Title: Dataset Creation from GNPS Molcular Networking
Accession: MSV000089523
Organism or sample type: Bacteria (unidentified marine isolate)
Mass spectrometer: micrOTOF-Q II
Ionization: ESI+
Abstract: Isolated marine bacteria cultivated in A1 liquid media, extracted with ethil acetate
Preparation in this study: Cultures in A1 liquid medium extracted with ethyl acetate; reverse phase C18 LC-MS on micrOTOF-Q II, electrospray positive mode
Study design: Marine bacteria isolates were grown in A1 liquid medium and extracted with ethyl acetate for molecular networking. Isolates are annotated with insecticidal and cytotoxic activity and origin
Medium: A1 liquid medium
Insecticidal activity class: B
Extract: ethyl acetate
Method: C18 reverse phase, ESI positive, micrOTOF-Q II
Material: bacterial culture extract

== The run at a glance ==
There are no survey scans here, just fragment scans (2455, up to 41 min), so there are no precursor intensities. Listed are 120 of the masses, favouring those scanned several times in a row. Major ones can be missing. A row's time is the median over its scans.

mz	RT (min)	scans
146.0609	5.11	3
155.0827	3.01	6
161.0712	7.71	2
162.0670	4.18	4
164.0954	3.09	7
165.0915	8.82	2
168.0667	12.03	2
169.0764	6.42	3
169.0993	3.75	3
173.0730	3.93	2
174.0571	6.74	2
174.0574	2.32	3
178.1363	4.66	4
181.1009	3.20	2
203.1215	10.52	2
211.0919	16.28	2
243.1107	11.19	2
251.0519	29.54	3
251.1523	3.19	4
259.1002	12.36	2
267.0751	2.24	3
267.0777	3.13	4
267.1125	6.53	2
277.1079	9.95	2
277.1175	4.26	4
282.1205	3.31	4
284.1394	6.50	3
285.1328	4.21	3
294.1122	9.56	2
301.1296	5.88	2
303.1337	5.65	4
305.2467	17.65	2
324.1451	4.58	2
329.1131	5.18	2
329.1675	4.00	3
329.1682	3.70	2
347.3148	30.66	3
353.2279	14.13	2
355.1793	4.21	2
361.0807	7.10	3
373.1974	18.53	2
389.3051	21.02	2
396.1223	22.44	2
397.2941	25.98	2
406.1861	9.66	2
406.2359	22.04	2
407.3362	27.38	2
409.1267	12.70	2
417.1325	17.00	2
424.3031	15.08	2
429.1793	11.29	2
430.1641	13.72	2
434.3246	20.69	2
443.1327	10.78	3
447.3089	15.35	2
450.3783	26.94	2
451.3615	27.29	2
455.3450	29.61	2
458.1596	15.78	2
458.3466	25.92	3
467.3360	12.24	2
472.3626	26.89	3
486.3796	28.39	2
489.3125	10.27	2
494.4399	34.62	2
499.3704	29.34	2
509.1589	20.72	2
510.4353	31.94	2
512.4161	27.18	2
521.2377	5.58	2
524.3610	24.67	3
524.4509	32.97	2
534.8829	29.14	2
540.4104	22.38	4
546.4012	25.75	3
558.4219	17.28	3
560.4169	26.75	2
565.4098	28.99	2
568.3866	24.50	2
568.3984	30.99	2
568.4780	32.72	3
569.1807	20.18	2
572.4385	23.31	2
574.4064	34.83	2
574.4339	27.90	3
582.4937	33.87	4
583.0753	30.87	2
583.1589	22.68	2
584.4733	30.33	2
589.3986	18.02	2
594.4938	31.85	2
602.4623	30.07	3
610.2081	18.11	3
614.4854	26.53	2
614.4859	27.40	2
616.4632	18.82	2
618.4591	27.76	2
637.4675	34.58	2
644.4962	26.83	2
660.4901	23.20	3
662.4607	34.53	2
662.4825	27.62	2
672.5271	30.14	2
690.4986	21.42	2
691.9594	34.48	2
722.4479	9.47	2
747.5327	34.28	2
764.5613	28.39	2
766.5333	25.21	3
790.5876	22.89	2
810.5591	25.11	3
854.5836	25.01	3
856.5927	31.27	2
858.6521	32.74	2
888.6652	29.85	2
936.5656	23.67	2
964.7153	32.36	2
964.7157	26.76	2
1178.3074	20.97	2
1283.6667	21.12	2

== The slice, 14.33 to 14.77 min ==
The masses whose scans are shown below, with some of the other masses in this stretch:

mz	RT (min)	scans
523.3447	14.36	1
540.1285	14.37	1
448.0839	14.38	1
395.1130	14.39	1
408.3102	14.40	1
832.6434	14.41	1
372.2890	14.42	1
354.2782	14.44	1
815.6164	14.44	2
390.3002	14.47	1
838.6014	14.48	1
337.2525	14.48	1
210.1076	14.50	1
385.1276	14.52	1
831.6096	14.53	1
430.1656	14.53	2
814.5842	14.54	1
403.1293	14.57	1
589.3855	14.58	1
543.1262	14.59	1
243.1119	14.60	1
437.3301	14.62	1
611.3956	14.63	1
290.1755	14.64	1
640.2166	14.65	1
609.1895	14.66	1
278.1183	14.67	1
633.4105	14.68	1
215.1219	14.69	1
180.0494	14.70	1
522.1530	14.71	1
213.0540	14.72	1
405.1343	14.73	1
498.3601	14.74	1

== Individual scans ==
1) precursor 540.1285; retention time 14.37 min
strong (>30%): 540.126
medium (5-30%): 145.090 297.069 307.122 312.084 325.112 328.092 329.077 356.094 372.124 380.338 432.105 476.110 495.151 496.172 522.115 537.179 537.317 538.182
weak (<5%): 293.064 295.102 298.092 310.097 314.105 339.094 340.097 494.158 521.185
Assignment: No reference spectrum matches. Formula: undetermined. Precursor loses H2O to 522.115, CH2O2 + H2O to 476.110.

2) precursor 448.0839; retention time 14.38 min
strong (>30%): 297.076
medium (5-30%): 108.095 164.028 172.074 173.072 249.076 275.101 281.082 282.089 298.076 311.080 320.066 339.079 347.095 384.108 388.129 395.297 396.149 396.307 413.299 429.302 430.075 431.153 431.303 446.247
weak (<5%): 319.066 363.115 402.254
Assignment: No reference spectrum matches. Ranked ion formulas (unconfirmed): C18H23ClNO8S+, score 0.08.

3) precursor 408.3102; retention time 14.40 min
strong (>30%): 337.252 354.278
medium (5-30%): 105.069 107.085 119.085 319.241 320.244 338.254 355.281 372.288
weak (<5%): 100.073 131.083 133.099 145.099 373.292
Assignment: Composition C24H42NO4+; not identified further. (p = 1.00).
Assigned peaks:
372.288 C24H38NO2+ (2 H2O lost)
354.278 C24H36NO+ (3 H2O lost)
337.252 C24H33O+
319.241 C24H31+
133.099 C10H13+
119.085 C9H11+
107.085 C8H11+
105.069 C8H9+

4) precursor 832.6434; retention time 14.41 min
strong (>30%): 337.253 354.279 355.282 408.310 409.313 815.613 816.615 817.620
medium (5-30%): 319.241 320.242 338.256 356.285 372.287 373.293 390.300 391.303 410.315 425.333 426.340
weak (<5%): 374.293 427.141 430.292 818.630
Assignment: Best ion formula, uncertain: C48H86N3O8+. Another ion of the same compound would help confirm this. (p = 0.87).
Assigned peaks:
815.613 C48H83N2O8+ (NH3 lost)
425.333 C24H45N2O4+
409.313 C21H45O7+
408.310 C24H42NO4+
391.303 C21H43O6+
390.300 C24H40NO3+
373.293 C21H41O5+
355.282 C21H39O4+
354.279 C24H36NO+
338.256 C22H32N3+
337.253 C24H33O+
319.241 C24H31+

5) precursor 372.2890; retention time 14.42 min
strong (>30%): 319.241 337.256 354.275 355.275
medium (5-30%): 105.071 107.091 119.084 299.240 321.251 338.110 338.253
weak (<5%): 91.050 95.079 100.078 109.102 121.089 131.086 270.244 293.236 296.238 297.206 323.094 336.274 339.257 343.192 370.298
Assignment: Composition C24H38NO2+; not identified further. (p = 0.97).
Chance of each structure:
23% CC(CCC(N)=O)C1CCC2C3C(O)CC4CC(O)CCC4(C)C3CC(O)C12C as [M+H-2H2O]+
20% CC(CCC(N)=O)C1CCC2=C3CCC4CC(O)CCC4(C)C3CC(O)C21C as [M+H-H2O]+
7% CC(CCC(N)=O)C1CCC2C3C(=O)CC4CC(O)CCC4(C)C3CCC12C as [M+H-H2O]+
50% none of these
Assigned peaks:
354.275 C24H36NO+ (H2O lost)
319.241 C24H31+ (2 H2O + NH3 lost)
270.244 C16H32NO2+
131.086 C10H11+
119.084 C9H11+
105.071 C8H9+

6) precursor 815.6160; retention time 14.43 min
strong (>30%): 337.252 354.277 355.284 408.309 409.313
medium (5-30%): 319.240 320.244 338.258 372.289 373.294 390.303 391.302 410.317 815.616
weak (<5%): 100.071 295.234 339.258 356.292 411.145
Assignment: Composition C48H83N2O8+; not identified further. (p = 0.92).
Assigned peaks:
815.616 precursor
409.313 C21H45O7+
408.309 C24H42NO4+
391.302 C21H43O6+
373.294 C21H41O5+
372.289 C24H38NO2+
355.284 C21H39O4+
354.277 C24H36NO+
337.252 C24H33O+
320.244 C16H34NO5+
319.240 C24H31+
295.234 C17H31N2O2+

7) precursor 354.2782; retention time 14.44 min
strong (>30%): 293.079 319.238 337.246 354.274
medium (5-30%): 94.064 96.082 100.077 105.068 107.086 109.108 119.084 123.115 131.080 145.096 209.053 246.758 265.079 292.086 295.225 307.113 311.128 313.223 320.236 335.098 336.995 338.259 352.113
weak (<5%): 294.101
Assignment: Composition C24H36NO+; not identified further. Another ion of the same compound would help confirm this. Much of the strong signal is not assigned to this ion.

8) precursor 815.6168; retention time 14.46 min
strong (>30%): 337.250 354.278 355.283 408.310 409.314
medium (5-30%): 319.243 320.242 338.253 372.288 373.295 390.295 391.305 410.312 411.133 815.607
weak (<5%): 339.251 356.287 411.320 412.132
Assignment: Composition C48H83N2O8+; not identified further. (p = 0.92).
Assigned peaks:
815.607 precursor
409.314 C21H45O7+
408.310 C24H42NO4+
373.295 C21H41O5+
372.288 C24H38NO2+
355.283 C21H39O4+
354.278 C24H36NO+
338.253 C16H36NO6+
320.242 C16H34NO5+
319.243 C24H31+

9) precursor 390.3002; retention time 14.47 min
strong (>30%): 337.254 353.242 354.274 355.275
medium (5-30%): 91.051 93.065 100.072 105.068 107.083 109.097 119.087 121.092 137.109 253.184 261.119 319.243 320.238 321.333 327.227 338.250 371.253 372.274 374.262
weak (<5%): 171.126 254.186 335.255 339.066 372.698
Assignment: Composition C24H40NO3+; not identified further. (p = 0.96).
Chance of each structure:
21% CC(CCC(N)=O)C1CCC2C3C(O)CC4CC(O)CCC4(C)C3CC(O)C12C as [M+H-H2O]+
10% CC(CCC(N)=O)C1CCC2C3C(=O)CC4CC(O)CCC4(C)C3CCC12C as [M+H]+
69% none of these
Assigned peaks:
354.274 C24H36NO+ (2 H2O lost)
338.250 C23H32NO+
337.254 C24H33O+ (2 H2O + NH3 lost)
335.255 C21H35O3+ (C3H5N lost)
327.227 C22H31O2+
320.238 C23H30N+
319.243 C24H31+
107.083 C8H11+
105.068 C8H9+

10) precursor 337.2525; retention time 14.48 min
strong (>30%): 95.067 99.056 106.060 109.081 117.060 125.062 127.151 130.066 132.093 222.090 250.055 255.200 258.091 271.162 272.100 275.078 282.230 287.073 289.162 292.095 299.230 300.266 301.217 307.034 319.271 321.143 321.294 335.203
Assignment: Best ion formula, uncertain: C24H33O+. Possibly formed in the source.

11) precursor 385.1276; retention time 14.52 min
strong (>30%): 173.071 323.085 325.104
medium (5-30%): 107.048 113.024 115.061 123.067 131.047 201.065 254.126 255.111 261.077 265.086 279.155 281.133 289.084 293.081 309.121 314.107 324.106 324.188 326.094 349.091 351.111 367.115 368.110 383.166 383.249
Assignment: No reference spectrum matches. Ranked ion formulas (unconfirmed): C20H16F3N4O+, score 0.86. Top candidate: [M+H]+ of C20H15F3N4O. Assuming C20H16F3N4O+: assigned product ions: 367.115 C20H14F3N4+, 293.081 C16H10FN4O+, 261.077 C15H9N4O+, 254.126 C15H16N3O+, 173.071 C10H9N2O+, 107.048 C7H7O+. Precursor loses H2O to 367.115.

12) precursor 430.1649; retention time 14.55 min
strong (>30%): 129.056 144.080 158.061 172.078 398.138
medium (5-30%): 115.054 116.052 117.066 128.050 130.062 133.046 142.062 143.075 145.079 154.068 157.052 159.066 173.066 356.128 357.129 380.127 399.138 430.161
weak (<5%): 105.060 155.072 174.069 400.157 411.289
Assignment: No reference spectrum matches. Formula: undetermined. Precursor loses CH4O to 398.138. By mass alone: 144.080 C10H10N+, 115.054 C9H7+.

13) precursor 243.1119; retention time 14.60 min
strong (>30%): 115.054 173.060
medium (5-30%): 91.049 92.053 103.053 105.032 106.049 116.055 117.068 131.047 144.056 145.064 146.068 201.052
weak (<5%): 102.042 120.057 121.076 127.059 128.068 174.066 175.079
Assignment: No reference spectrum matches. Ranked ion formulas (unconfirmed): C14H15N2O2+, score 0.60. Assuming C14H15N2O2+: peaks explained: 173.060 C11H9O2+, 145.064 C10H9O+, 131.047 C9H7O+, 128.068 C6H10NO2+, 117.068 C9H9+, 115.054 C9H7+, 105.032 C7H5O+, 103.053 C8H7+, 91.049 C2H7N2O2+.

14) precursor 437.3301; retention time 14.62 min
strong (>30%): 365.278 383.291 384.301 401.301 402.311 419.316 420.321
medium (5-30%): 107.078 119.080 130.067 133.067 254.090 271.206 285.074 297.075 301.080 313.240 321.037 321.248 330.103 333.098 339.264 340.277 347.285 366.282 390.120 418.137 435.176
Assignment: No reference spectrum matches. Formula: undetermined. Precursor loses H2O to 419.316. By mass alone: 119.080 C4H11N2O2+.

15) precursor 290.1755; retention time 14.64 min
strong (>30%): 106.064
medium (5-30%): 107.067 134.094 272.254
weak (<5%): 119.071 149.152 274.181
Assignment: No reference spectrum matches. Ranked ion formulas (unconfirmed): C17H24NO3+, score 0.78. Top candidate: [M+H]+ of C17H23NO3. Assuming C17H24NO3+: assigned ions: 134.094 C9H12N+, 106.064 C7H8N+.

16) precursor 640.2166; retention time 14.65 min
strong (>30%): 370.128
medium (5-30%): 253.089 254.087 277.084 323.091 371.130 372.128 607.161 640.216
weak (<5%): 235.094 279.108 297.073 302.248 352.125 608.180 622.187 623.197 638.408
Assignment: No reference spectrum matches. Ranked ion formulas (unconfirmed): C36H34NO10+, score 0.20.

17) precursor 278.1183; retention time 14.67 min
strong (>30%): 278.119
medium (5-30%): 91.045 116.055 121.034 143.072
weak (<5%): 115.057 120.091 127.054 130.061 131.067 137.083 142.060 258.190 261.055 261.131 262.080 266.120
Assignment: Best ion formula, uncertain: C18H16NO2+. A better scan would help confirm this.

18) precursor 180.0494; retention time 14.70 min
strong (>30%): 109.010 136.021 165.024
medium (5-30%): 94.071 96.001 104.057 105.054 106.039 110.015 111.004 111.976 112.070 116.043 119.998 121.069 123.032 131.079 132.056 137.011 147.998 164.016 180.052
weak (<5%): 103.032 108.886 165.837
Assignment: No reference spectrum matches. Ranked ion formulas (unconfirmed): C9H10NOS+, score 0.31. By mass alone: 105.054 C4H9O3+.

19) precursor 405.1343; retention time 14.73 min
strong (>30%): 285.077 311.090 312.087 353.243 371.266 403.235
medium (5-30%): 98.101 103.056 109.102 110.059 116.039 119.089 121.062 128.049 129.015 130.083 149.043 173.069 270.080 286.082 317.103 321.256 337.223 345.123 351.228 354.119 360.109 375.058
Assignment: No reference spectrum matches. Formula: undetermined. Precursor loses CH3NO to 360.109. By mass alone: 109.102 C8H13+.

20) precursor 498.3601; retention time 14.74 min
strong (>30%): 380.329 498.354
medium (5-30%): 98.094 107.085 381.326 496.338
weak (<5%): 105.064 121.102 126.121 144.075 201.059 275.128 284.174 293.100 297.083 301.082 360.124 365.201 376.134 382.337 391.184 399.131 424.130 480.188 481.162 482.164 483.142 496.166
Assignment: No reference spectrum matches. Formula: undetermined. By mass alone: 105.064 C3H9N2O2+.

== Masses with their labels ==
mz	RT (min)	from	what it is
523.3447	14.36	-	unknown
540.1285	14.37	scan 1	unknown
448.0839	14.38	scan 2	unknown
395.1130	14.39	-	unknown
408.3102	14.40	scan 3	C24H42NO4+
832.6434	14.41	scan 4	tentatively C48H86N3O8+
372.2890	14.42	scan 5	C24H38NO2+
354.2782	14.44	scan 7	probably C24H36NO+ (the spectrum may be mixed)
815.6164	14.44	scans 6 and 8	C48H83N2O8+
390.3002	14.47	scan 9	C24H40NO3+
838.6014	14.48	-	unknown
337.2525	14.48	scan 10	tentatively C24H33O+
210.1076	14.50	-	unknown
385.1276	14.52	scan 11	unknown
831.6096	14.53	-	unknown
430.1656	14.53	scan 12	unknown
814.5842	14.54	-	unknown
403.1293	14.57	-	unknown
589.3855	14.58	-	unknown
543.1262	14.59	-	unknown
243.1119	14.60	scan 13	unknown
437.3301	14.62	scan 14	unknown
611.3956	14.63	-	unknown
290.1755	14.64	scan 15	unknown
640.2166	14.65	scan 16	unknown
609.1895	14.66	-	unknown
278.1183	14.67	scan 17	tentatively C18H16NO2+
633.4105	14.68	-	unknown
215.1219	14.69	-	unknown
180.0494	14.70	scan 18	unknown
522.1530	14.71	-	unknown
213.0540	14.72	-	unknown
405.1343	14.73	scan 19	unknown
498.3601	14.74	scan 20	unknown